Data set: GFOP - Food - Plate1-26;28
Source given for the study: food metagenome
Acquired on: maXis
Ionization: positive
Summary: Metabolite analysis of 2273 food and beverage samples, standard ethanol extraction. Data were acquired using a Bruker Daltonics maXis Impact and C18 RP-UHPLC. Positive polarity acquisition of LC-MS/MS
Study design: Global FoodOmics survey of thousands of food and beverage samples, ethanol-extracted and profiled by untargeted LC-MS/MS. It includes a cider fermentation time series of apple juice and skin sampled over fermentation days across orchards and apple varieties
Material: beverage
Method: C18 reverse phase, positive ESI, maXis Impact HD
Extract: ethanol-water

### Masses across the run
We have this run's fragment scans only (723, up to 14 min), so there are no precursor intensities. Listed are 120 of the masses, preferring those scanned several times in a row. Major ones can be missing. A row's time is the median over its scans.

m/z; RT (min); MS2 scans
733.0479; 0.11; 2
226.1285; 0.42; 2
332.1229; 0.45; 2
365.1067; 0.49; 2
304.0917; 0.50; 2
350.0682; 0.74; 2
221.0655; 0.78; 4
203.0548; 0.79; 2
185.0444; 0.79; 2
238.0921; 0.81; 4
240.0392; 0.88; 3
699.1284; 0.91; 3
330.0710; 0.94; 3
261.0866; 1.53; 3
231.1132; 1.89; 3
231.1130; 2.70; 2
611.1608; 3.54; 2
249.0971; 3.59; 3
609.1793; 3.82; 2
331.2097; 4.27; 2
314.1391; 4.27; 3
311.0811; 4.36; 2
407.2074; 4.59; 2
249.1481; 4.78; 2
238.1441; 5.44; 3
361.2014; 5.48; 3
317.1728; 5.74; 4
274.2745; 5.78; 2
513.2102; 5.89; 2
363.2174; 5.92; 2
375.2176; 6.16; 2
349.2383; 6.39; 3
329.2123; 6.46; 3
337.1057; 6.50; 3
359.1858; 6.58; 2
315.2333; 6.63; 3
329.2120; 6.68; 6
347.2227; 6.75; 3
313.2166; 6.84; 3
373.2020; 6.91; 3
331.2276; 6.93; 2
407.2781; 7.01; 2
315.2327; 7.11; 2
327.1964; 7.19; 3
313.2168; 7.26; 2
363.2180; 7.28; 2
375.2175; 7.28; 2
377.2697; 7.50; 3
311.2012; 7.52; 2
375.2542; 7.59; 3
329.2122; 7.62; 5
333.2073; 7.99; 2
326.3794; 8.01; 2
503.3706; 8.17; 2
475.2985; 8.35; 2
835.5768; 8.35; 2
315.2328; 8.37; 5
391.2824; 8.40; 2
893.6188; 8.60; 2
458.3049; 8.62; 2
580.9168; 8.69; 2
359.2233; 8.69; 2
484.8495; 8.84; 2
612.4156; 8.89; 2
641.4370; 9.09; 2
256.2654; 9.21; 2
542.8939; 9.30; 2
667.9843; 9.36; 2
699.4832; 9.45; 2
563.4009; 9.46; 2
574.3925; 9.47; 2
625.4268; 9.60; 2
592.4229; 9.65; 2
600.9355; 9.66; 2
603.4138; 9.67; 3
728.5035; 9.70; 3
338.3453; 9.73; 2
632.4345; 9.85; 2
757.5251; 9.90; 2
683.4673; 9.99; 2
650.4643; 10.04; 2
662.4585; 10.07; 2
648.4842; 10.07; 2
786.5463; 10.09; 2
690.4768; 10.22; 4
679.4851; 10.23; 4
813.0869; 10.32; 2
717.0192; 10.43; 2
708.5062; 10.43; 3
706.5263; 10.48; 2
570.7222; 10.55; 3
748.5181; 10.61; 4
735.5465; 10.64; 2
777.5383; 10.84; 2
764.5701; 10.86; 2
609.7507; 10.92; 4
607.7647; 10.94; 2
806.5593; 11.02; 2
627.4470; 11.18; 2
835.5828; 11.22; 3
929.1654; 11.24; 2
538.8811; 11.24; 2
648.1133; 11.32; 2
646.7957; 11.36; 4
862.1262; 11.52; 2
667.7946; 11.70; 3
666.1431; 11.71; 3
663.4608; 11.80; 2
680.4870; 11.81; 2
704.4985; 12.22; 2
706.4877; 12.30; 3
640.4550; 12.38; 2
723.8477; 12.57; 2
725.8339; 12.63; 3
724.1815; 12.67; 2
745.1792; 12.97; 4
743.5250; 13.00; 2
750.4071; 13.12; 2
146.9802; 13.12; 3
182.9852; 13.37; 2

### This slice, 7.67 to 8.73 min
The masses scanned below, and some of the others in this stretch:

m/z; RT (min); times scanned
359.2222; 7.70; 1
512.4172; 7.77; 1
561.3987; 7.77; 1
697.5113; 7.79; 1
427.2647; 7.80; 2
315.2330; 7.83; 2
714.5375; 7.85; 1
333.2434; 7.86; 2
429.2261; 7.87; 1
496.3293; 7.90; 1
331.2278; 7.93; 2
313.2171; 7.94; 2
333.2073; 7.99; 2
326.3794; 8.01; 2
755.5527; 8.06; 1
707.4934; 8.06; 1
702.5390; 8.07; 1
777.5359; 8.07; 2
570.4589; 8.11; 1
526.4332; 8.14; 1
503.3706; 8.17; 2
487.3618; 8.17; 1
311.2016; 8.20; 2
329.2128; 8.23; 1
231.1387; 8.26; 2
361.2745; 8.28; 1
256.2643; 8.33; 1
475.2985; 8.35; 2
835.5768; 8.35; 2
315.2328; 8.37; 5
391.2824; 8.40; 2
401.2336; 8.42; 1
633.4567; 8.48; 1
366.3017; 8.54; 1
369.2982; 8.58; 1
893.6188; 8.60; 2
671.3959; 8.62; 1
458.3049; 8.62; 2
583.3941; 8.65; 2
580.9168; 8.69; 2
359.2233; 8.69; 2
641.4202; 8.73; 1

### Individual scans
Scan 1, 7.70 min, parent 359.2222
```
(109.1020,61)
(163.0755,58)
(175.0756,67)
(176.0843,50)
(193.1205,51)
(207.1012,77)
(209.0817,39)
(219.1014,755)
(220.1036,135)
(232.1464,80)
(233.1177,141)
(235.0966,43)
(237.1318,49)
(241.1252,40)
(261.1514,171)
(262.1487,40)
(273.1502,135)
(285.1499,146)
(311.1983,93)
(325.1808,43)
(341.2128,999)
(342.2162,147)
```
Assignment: C22H30O4, [M+H]+: Cannabidiolic acid or an isomer (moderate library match). C=C(C)C1CCC(C)=CC1c1c(O)cc(CCCCC)c(C(=O)O)c1O. Compound class: Benzenoids / Benzene and substituted derivatives.
Assigned peaks:
  109.1020 C8H13+
  207.1012 C12H15O3+ loss of C10H16O
  219.1014 C13H15O3+ loss of C9H16O
  233.1177 C14H17O3+ loss of C8H14O
  273.1502 C17H21O3+ loss of C5H10O
  285.1499 C18H21O3+ loss of C4H10O
  341.2128 C22H29O3+ loss of H2O

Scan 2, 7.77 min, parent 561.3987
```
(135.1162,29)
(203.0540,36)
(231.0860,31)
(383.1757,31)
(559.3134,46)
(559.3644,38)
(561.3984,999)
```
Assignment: Ion formula C28H58NaO9+; adduct and structure open. Another ion of the same compound would help confirm this.

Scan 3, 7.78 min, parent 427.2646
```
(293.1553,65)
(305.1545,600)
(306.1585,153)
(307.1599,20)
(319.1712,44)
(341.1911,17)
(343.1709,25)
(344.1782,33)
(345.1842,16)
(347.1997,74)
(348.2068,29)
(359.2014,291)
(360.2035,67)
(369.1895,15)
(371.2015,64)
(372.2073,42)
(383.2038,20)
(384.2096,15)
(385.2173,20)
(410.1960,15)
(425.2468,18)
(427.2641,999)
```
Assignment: Neutral losses: C4H8 to 371.2015, C5H8 to 359.2014. Formula candidates: C30H35O2+ 0.46.

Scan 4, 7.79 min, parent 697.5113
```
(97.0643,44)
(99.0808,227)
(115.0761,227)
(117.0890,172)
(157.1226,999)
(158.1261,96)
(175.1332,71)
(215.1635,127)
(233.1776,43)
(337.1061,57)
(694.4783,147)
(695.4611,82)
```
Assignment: Small ions: 115.0761 C6H11O2+, 99.0808 C6H11O+.

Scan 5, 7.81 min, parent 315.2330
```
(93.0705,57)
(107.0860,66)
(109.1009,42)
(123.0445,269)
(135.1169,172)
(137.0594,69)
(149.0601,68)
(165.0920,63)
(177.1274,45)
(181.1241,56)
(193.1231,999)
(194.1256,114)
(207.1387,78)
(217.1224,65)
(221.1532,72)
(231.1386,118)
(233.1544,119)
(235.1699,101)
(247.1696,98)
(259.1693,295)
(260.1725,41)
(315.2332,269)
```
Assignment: Ion formula C21H31O2+; adduct and structure open. (p = 1.00).
Assigned peaks:
  93.0705 C7H9+
  107.0860 C8H11+
  109.1009 C8H13+
  123.0445 C7H7O2+ loss of C14H24
  135.1169 C10H15+ loss of C11H16O2
  137.0594 C8H9O2+ loss of C13H22
  149.0601 C9H9O2+ loss of C12H22
  165.0920 C10H13O2+ loss of C11H18
  177.1274 C12H17O+ loss of C9H14O
  193.1231 C12H17O2+ loss of C9H14
  207.1387 C13H19O2+ loss of C8H12
  217.1224 C14H17O2+ loss of C7H14
  221.1532 C14H21O2+ loss of C7H10
  231.1386 C15H19O2+ loss of C6H12
  233.1544 C15H21O2+ loss of C6H10
  235.1699 C15H23O2+ loss of C6H8
  247.1696 C16H23O2+ loss of C5H8
  259.1693 C17H23O2+ loss of C4H8
  315.2332 C21H31O2+ precursor

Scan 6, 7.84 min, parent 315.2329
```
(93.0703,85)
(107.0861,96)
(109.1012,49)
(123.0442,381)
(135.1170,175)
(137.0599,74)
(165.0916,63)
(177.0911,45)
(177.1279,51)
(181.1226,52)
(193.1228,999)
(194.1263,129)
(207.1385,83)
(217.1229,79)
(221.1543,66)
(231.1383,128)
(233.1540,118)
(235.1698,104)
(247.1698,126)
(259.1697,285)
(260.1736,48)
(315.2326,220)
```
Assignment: Ion formula C21H31O2+; adduct and structure open. (p = 1.00).
Assigned peaks:
  93.0703 C7H9+
  107.0861 C8H11+
  109.1012 C8H13+
  123.0442 C7H7O2+ loss of C14H24
  135.1170 C10H15+ loss of C11H16O2
  137.0599 C8H9O2+ loss of C13H22
  165.0916 C10H13O2+ loss of C11H18
  177.0911 C11H13O2+ loss of C10H18
  177.1279 C12H17O+ loss of C9H14O
  181.1226 C11H17O2+ loss of C10H14
  193.1228 C12H17O2+ loss of C9H14
  207.1385 C13H19O2+ loss of C8H12
  217.1229 C14H17O2+ loss of C7H14
  221.1543 C14H21O2+ loss of C7H10
  231.1383 C15H19O2+ loss of C6H12
  233.1540 C15H21O2+ loss of C6H10
  235.1698 C15H23O2+ loss of C6H8
  247.1698 C16H23O2+ loss of C5H8
  259.1697 C17H23O2+ loss of C4H8
  315.2326 C21H31O2+ precursor

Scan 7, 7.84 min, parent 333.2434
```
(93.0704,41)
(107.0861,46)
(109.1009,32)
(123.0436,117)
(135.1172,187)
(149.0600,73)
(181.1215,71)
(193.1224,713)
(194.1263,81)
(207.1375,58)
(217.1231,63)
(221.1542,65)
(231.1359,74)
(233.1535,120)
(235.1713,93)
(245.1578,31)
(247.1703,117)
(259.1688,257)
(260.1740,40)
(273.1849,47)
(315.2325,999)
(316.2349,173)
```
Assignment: Ion formula C21H33O3+; adduct and structure open. (p = 0.99).
Assigned peaks:
  93.0704 C7H9+
  107.0861 C8H11+
  123.0436 C7H7O2+
  135.1172 C10H15+ loss of C11H18O3
  149.0600 C9H9O2+ loss of C12H24O
  181.1215 C11H17O2+ loss of C10H16O
  193.1224 C12H17O2+ loss of C9H16O
  207.1375 C13H19O2+ loss of C8H14O
  217.1231 C14H17O2+ loss of C7H16O
  221.1542 C14H21O2+ loss of C7H12O
  233.1535 C15H21O2+ loss of C6H12O
  247.1703 C16H23O2+ loss of C5H10O
  259.1688 C17H23O2+ loss of C4H10O
  273.1849 C18H25O2+ loss of C3H8O
  315.2325 C21H31O2+ loss of H2O

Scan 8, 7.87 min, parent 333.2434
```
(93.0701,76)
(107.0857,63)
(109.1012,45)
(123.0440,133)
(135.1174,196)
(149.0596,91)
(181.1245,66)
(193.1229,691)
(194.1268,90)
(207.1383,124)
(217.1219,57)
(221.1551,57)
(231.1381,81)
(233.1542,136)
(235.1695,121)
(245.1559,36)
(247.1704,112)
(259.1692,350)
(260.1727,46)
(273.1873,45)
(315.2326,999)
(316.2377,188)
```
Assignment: Ion formula C21H33O3+; adduct and structure open. (p = 0.99).
Assigned peaks:
  93.0701 C7H9+
  107.0857 C8H11+
  109.1012 C8H13+
  123.0440 C7H7O2+
  135.1174 C10H15+ loss of C11H18O3
  149.0596 C9H9O2+ loss of C12H24O
  193.1229 C12H17O2+ loss of C9H16O
  207.1383 C13H19O2+ loss of C8H14O
  217.1219 C14H17O2+ loss of C7H16O
  221.1551 C14H21O2+ loss of C7H12O
  231.1381 C15H19O2+ loss of C6H14O
  233.1542 C15H21O2+ loss of C6H12O
  235.1695 C15H23O2+ loss of C6H10O
  247.1704 C16H23O2+ loss of C5H10O
  259.1692 C17H23O2+ loss of C4H10O
  315.2326 C21H31O2+ loss of H2O

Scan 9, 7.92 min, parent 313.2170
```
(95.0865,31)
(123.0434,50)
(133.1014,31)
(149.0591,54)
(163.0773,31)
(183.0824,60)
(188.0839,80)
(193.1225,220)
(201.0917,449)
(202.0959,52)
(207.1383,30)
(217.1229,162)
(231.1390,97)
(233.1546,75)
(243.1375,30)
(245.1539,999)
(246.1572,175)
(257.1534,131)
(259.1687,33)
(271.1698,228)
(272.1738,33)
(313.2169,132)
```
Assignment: Ion formula C21H29O2+; adduct and structure open. (p = 1.00).
Candidates, with the chance of each:
  11-Hydroxy-THC, CCCCCc1cc(O)c2c(c1)OC(C)(C)C1CCC(CO)=CC21 as [M+H-H2O]+, p=0.18
  7-Hydroxycannabidiol, C=C(C)C1CCC(CO)=CC1c1c(O)cc(CCCCC)cc1O as [M+H-H2O]+, p=0.13
  C=C(C)C1CCC(C)=C2Oc3cc(CCCCC)cc(O)c3C21 as [M+H]+, p=0.10
  8-Hydroxy-delta-9-THC, CCCCCc1cc(O)c2c(c1)OC(C)(C)C1CC(O)C(C)=CC21 as [M+H-H2O]+, p=0.09
  not listed, p=0.50
Assigned peaks:
  123.0434 C7H7O2+ loss of C14H22
  149.0591 C9H9O2+ loss of C12H20
  193.1225 C12H17O2+ loss of C9H12
  201.0917 C13H13O2+ loss of C8H16
  217.1229 C14H17O2+ loss of C7H12
  231.1390 C15H19O2+ loss of C6H10
  233.1546 C15H21O2+ loss of C6H8
  245.1539 C16H21O2+ loss of C5H8
  257.1534 C17H21O2+ loss of C4H8
  271.1698 C18H23O2+ loss of C3H6
  313.2169 C21H29O2+ precursor

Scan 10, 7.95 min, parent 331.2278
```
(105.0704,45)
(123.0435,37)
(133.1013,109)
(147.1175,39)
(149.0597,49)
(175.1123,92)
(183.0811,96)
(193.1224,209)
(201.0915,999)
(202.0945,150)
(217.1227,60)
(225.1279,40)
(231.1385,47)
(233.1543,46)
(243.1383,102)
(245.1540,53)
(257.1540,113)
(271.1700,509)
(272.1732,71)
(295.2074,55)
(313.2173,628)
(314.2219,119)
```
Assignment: Tentatively 11-Hydroxy-THC, CCCCCc1cc(O)c2c(c1)OC(C)(C)C1CCC(CO)=CC21 or a related isomer (C21H30O3, [M+H]+). (p = 0.68).
Candidates for C21H30O3 [M+H]+, with the chance of each:
  11-Hydroxy-THC, CCCCCc1cc(O)c2c(c1)OC(C)(C)C1CCC(CO)=CC21, p=0.37
  7-Hydroxycannabidiol, C=C(C)C1CCC(CO)=CC1c1c(O)cc(CCCCC)cc1O, p=0.18
  8-Hydroxy-delta-9-THC, CCCCCc1cc(O)c2c(c1)OC(C)(C)C1CC(O)C(C)=CC21, p=0.11
  6beta-hydroxycannabidiol, C=C(C)C1CC(O)C(C)=CC1c1c(O)cc(CCCCC)cc1O, p=0.09
  CCCCCc1cc(O)c2c(c1)OC(C)(C)C1CC=C(C)C(O)C21, p=0.04
  not listed, p=0.21
Assigned peaks:
  105.0704 C8H9+
  133.1013 C10H13+ loss of C11H18O3
  149.0597 C9H9O2+ loss of C12H22O
  175.1123 C12H15O+ loss of C9H16O2
  193.1224 C12H17O2+ loss of C9H14O
  201.0915 C13H13O2+ loss of C8H18O
  217.1227 C14H17O2+ loss of C7H14O
  231.1385 C15H19O2+ loss of C6H12O
  233.1543 C15H21O2+ loss of C6H10O
  243.1383 C16H19O2+ loss of C5H12O
  245.1540 C16H21O2+ loss of C5H10O
  257.1540 C17H21O2+ loss of C4H10O
  271.1700 C18H23O2+ loss of C3H8O
  295.2074 C21H27O+ loss of 2 H2O
  313.2173 C21H29O2+ loss of H2O

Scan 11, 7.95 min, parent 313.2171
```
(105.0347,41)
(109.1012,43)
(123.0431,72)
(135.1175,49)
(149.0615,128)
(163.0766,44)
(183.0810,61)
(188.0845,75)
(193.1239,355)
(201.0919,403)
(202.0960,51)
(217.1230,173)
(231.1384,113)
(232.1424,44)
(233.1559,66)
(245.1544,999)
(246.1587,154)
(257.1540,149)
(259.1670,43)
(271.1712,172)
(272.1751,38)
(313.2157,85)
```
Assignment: Comes out with scan 10, and the two masses fit one molecule, C21H30O3, as [M+H]+ there and [M+H-H2O]+ here. The ion is then C21H29O2+.
Candidates, with the chance of each:
  11-Hydroxy-THC, CCCCCc1cc(O)c2c(c1)OC(C)(C)C1CCC(CO)=CC21 as [M+H-H2O]+, p=0.18
  7-Hydroxycannabidiol, C=C(C)C1CCC(CO)=CC1c1c(O)cc(CCCCC)cc1O as [M+H-H2O]+, p=0.13
  C=C(C)C1CCC(C)=C2Oc3cc(CCCCC)cc(O)c3C21 as [M+H]+, p=0.10
  8-Hydroxy-delta-9-THC, CCCCCc1cc(O)c2c(c1)OC(C)(C)C1CC(O)C(C)=CC21 as [M+H-H2O]+, p=0.09
  not listed, p=0.50
Assigned peaks:
  109.1012 C8H13+
  123.0431 C7H7O2+ loss of C14H22
  135.1175 C10H15+ loss of C11H14O2
  183.0810 C13H11O+ loss of C8H18O
  201.0919 C13H13O2+ loss of C8H16
  217.1230 C14H17O2+ loss of C7H12
  231.1384 C15H19O2+ loss of C6H10
  245.1544 C16H21O2+ loss of C5H8
  257.1540 C17H21O2+ loss of C4H8
  313.2157 C21H29O2+ precursor

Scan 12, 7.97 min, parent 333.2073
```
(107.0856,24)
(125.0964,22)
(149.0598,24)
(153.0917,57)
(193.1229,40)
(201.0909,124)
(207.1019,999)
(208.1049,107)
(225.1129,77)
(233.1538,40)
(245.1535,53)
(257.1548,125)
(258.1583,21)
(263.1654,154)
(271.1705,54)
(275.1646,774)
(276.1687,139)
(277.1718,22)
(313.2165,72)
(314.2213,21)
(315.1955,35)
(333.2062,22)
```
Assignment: Tentatively Cannabichromanon, CCCCCc1cc(O)c2c(c1)OC(C)(C)C(CCC(C)=O)C2=O (C20H28O4, [M+H]+). (p = 0.51). Class: Benzopyrans.
Candidates for C20H28O4 [M+H]+, with the chance of each:
  Cannabichromanon, CCCCCc1cc(O)c2c(c1)OC(C)(C)C(CCC(C)=O)C2=O, p=0.51
  not listed, p=0.49
Assigned peaks:
  153.0917 C9H13O2+ loss of C11H16O2
  201.0909 C13H13O2+ loss of C7H16O2
  207.1019 C12H15O3+ loss of C8H14O
  225.1129 C12H17O4+ loss of C8H12
  233.1538 C15H21O2+ loss of C5H8O2
  245.1535 C16H21O2+ loss of C4H8O2
  257.1548 C17H21O2+ loss of C3H8O2
  263.1654 C16H23O3+ loss of C4H6O
  271.1705 C18H23O2+ loss of C2H6O2
  275.1646 C17H23O3+ loss of C3H6O
  333.2062 C20H29O4+ precursor

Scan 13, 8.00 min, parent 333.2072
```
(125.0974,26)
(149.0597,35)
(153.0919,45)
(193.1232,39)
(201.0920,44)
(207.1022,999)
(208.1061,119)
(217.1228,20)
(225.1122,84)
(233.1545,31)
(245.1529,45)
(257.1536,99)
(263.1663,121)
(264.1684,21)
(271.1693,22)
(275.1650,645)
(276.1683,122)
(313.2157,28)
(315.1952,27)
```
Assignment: Tentatively Cannabichromanon, CCCCCc1cc(O)c2c(c1)OC(C)(C)C(CCC(C)=O)C2=O (C20H28O4, [M+H]+). (p = 0.51). Class: Benzopyrans.
Candidates for C20H28O4 [M+H]+, with the chance of each:
  Cannabichromanon, CCCCCc1cc(O)c2c(c1)OC(C)(C)C(CCC(C)=O)C2=O, p=0.51
  not listed, p=0.49
Assigned peaks:
  153.0919 C9H13O2+ loss of C11H16O2
  201.0920 C13H13O2+ loss of C7H16O2
  207.1022 C12H15O3+ loss of C8H14O
  225.1122 C12H17O4+ loss of C8H12
  245.1529 C16H21O2+ loss of C4H8O2
  257.1536 C17H21O2+ loss of C3H8O2
  275.1650 C17H23O3+ loss of C3H6O

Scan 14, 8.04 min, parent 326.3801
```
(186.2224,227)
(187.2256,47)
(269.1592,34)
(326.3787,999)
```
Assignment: Tentatively Didecyl-dimethylammonium, CCCCCCCCCC[N+](C)(C)CCCCCCCCCC or a related isomer (C22H48N, [M]+). (p = 0.68).
Assigned peaks:
  186.2224 C12H28N+ loss of C10H20
  326.3787 C22H48N+ precursor

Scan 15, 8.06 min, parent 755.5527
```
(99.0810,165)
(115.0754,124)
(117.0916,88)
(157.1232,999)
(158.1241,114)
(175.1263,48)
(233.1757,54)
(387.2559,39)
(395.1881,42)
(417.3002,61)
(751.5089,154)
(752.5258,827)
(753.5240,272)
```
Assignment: Small ions: 157.1232 C9H17O2+, 117.0916 C6H13O2+, 99.0810 C6H11O+.

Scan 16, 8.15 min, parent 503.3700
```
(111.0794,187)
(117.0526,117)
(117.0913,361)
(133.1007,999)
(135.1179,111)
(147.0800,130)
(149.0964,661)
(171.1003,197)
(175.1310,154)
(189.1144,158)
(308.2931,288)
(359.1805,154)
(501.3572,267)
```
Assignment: Small ions: 135.1179 C10H15+, 133.1007 C10H13+.

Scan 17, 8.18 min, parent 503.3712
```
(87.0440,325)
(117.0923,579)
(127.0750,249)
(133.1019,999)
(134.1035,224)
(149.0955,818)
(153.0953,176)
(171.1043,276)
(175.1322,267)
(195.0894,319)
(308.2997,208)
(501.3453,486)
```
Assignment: Small ions: 133.1019 C10H13+, 87.0440 C4H7O2+.

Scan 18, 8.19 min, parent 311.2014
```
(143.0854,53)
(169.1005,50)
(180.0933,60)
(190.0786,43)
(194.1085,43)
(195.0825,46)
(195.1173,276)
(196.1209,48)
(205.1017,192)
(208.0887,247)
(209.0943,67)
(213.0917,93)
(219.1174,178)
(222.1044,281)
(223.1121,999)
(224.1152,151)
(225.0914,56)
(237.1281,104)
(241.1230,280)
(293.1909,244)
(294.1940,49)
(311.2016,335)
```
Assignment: [M+H]+ of C21H26O2: Cannabinol, CCCCCc1cc(O)c2c(c1)OC(C)(C)c1ccc(C)cc1-2, or an isomer much like it. (p = 0.92).
Candidates for C21H26O2 [M+H]+, with the chance of each:
  Cannabinol, CCCCCc1cc(O)c2c(c1)OC(C)(C)c1ccc(C)cc1-2, p=0.23
  2,4,6-trimethyl-3-pentyl-6H-benzo[c]chromen-1-ol, CCCCCc1c(C)c(O)c2c(c1C)OC(C)c1ccccc1-2, p=0.07
  not listed, p=0.70
Assigned peaks:
  143.0854 C11H11+ loss of C10H16O2
  169.1005 C13H13+ loss of C8H14O2
  195.1173 C15H15+ loss of C6H12O2
  208.0887 C15H12O+•
  213.0917 C14H13O2+ loss of C7H14
  222.1044 C16H14O+•
  223.1121 C16H15O+ loss of C5H12O
  225.0914 C15H13O2+ loss of C6H14
  237.1281 C17H17O+ loss of C4H10O
  241.1230 C16H17O2+ loss of C5H10
  293.1909 C21H25O+ loss of H2O
  311.2016 C21H27O2+ precursor

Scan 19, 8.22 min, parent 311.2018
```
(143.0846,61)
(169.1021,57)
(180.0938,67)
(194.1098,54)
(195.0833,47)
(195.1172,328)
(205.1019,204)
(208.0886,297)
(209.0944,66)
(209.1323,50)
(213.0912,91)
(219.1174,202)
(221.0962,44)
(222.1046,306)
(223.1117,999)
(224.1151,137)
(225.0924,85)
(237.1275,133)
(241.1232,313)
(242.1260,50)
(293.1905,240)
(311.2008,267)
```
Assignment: [M+H]+ of C21H26O2: Cannabinol, CCCCCc1cc(O)c2c(c1)OC(C)(C)c1ccc(C)cc1-2, or an isomer much like it. (p = 0.92).
Candidates for C21H26O2 [M+H]+, with the chance of each:
  Cannabinol, CCCCCc1cc(O)c2c(c1)OC(C)(C)c1ccc(C)cc1-2, p=0.23
  2,4,6-trimethyl-3-pentyl-6H-benzo[c]chromen-1-ol, CCCCCc1c(C)c(O)c2c(c1C)OC(C)c1ccccc1-2, p=0.07
  not listed, p=0.70
Assigned peaks:
  143.0846 C11H11+ loss of C10H16O2
  169.1021 C13H13+ loss of C8H14O2
  195.1172 C15H15+ loss of C6H12O2
  208.0886 C15H12O+•
  209.1323 C16H17+ loss of C5H10O2
  213.0912 C14H13O2+ loss of C7H14
  222.1046 C16H14O+•
  223.1117 C16H15O+ loss of C5H12O
  225.0924 C15H13O2+ loss of C6H14
  237.1275 C17H17O+ loss of C4H10O
  241.1232 C16H17O2+ loss of C5H10
  293.1905 C21H25O+ loss of H2O
  311.2008 C21H27O2+ precursor

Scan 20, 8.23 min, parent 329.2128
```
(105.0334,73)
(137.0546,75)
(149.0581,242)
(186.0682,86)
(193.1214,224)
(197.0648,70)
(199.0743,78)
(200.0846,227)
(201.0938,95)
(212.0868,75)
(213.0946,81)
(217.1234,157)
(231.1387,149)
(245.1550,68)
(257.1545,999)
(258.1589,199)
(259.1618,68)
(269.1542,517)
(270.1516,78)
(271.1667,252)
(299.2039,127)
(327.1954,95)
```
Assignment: Ion formula probably C21H29O3+. (p = 0.52).
Candidates for C21H28O3 [M+H]+, with the chance of each:
  Cannabicoumaronone, CCCCCc1cc2c3c(coc3c1)C(CCC(C)=O)C(C)(C)O2, p=0.16
  Cc1c2c(c3c4c1C(C1OC1(C)C)CC(C)C4CCC3C)OCO2, p=0.04
  not listed, p=0.80
Assigned peaks:
  105.0334 C7H5O+
  193.1214 C12H17O2+ loss of C9H12O
  199.0743 C13H11O2+ loss of C8H18O
  217.1234 C14H17O2+ loss of C7H12O
  231.1387 C15H19O2+ loss of C6H10O
  245.1550 C16H21O2+ loss of C5H8O
  257.1545 C17H21O2+ loss of C4H8O
  269.1542 C18H21O2+ loss of C3H8O

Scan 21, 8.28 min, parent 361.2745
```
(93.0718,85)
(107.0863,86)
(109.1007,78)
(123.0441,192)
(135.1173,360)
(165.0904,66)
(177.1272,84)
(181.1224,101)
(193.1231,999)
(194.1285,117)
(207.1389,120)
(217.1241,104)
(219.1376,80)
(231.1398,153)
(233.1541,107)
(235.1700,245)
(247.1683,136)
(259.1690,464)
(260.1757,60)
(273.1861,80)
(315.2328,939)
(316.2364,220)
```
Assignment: Neutral losses: C2H6O to 315.2328. Formula candidates: C23H37O3+ 0.76. If C23H37O3+: assigned ions: 315.2328 C21H31O2+, 273.1861 C18H25O2+, 259.1690 C17H23O2+, 247.1683 C16H23O2+, 235.1700 C15H23O2+, 233.1541 C15H21O2+, 219.1376 C14H19O2+, 207.1389 C13H19O2+, 193.1231 C12H17O2+, 181.1224 C11H17O2+, 177.1272 C12H17O+, 165.0904 C10H13O2+, 135.1173 C10H15+, 123.0441 C7H7O2+, 109.1007 C8H13+, 107.0863 C8H11+.

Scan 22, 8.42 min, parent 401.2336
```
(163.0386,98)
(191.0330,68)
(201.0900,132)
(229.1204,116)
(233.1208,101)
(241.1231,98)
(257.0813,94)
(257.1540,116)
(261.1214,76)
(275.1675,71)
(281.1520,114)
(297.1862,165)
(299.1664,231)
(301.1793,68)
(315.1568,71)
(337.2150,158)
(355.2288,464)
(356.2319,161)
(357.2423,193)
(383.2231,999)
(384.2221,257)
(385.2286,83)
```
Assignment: Ion C24H33O5+, likely [M+H]+ of C24H32O5; structure open. (p = 0.77).
Assigned peaks:
  163.0386 C9H7O3+
  191.0330 C10H7O4+
  201.0900 C13H13O2+
  241.1231 C16H17O2+ loss of C8H16O3
  257.0813 C15H13O4+ loss of C9H20O
  257.1540 C17H21O2+ loss of C7H12O3
  281.1520 C19H21O2+ loss of C5H12O3
  297.1862 C20H25O2+ loss of C4H8O3
  301.1793 C19H25O3+ loss of C5H8O2
  337.2150 C23H29O2+ loss of CH2O2 + H2O
  355.2288 C23H31O3+ loss of CH2O2
  357.2423 C23H33O3+ loss of CO2
  383.2231 C24H31O4+ loss of H2O

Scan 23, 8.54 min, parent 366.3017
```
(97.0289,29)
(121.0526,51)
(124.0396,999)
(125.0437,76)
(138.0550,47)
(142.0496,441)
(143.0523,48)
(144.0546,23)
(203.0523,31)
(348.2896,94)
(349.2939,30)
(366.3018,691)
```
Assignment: Ion C22H40NO3+, likely [M+H]+ of C22H39NO3; structure open. (p = 0.92).
Assigned peaks:
  124.0396 C6H6NO2+
  138.0550 C7H8NO2+
  142.0496 C6H8NO3+
  348.2896 C22H38NO2+ loss of H2O
  366.3018 C22H40NO3+ precursor

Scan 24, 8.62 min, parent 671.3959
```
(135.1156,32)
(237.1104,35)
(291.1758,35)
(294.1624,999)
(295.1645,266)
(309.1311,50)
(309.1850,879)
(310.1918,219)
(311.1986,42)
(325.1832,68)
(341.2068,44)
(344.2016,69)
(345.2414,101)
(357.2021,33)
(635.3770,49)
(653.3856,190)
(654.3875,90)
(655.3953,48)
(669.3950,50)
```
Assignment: Neutral losses: H2O to 653.3856. Formula candidates: C34H59N2O9S+ 0.13.

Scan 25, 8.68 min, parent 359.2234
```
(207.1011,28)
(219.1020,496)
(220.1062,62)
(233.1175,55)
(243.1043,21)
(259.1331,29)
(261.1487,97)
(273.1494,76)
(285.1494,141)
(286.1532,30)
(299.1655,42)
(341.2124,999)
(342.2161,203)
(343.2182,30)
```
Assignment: Level 3: C22H30O4 | [M+H]+ | Cannabidiolic acid or isomer | C=C(C)C1CCC(C)=CC1c1c(O)cc(CCCCC)c(C(=O)O)c1O. Class: Benzene and substituted derivatives.
Assigned peaks:
  207.1011 C12H15O3+ loss of C10H16O
  219.1020 C13H15O3+ loss of C9H16O
  233.1175 C14H17O3+ loss of C8H14O
  261.1487 C16H21O3+ loss of C6H10O
  273.1494 C17H21O3+ loss of C5H10O
  285.1494 C18H21O3+ loss of C4H10O
  299.1655 C19H23O3+ loss of C3H8O
  341.2124 C22H29O3+ loss of H2O

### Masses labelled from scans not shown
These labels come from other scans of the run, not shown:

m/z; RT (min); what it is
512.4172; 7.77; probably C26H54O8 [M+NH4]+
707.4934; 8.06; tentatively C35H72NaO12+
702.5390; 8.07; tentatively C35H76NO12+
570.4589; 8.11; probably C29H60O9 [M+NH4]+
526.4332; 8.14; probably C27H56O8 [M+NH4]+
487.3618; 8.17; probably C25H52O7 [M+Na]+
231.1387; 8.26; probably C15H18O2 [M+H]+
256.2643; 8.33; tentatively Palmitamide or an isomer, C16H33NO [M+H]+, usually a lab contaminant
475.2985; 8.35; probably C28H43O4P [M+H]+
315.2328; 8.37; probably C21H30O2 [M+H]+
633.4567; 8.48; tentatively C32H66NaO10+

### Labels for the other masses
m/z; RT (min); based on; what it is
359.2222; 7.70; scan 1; tentatively Cannabidiolic acid or an isomer, C22H30O4 [M+H]+
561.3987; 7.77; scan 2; probably C28H58NaO9+
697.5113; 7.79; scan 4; unassigned
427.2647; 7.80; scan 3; unassigned
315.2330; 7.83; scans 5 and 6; C21H31O2+
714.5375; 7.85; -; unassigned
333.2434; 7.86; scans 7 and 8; C21H33O3+
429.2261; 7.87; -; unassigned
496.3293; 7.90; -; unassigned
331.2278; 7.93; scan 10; tentatively 11-Hydroxy-THC or an isomer, C21H30O3 [M+H]+
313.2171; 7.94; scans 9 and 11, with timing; probably [M+H-H2O]+ of the molecule that gives 331.2278 (tentatively 11-Hydroxy-THC or an isomer)
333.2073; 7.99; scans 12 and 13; tentatively Cannabichromanon, C20H28O4 [M+H]+
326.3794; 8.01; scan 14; tentatively Didecyl-dimethylammonium or an isomer, C22H48N [M]+, usually a lab contaminant
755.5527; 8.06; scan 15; unassigned
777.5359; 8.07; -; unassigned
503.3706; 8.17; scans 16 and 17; unassigned
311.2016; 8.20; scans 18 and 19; Cannabinol or an isomer, C21H26O2 [M+H]+
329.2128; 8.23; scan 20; tentatively C21H29O3+
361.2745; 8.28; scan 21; unassigned
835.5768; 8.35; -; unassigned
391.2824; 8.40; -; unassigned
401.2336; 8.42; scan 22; probably C24H32O5 [M+H]+
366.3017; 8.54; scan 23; probably C22H39NO3 [M+H]+
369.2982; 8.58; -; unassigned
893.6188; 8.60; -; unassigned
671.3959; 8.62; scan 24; unassigned
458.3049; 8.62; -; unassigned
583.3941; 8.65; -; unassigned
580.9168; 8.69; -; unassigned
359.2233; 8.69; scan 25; tentatively Cannabidiolic acid or an isomer, C22H30O4 [M+H]+
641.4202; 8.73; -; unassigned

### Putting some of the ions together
- At 7.93 min, 2 masses probably come from one molecule, tentatively 11-Hydroxy-THC or an isomer (C21H30O3): 331.2278 [M+H]+ and 313.2171 [M+H-H2O]+.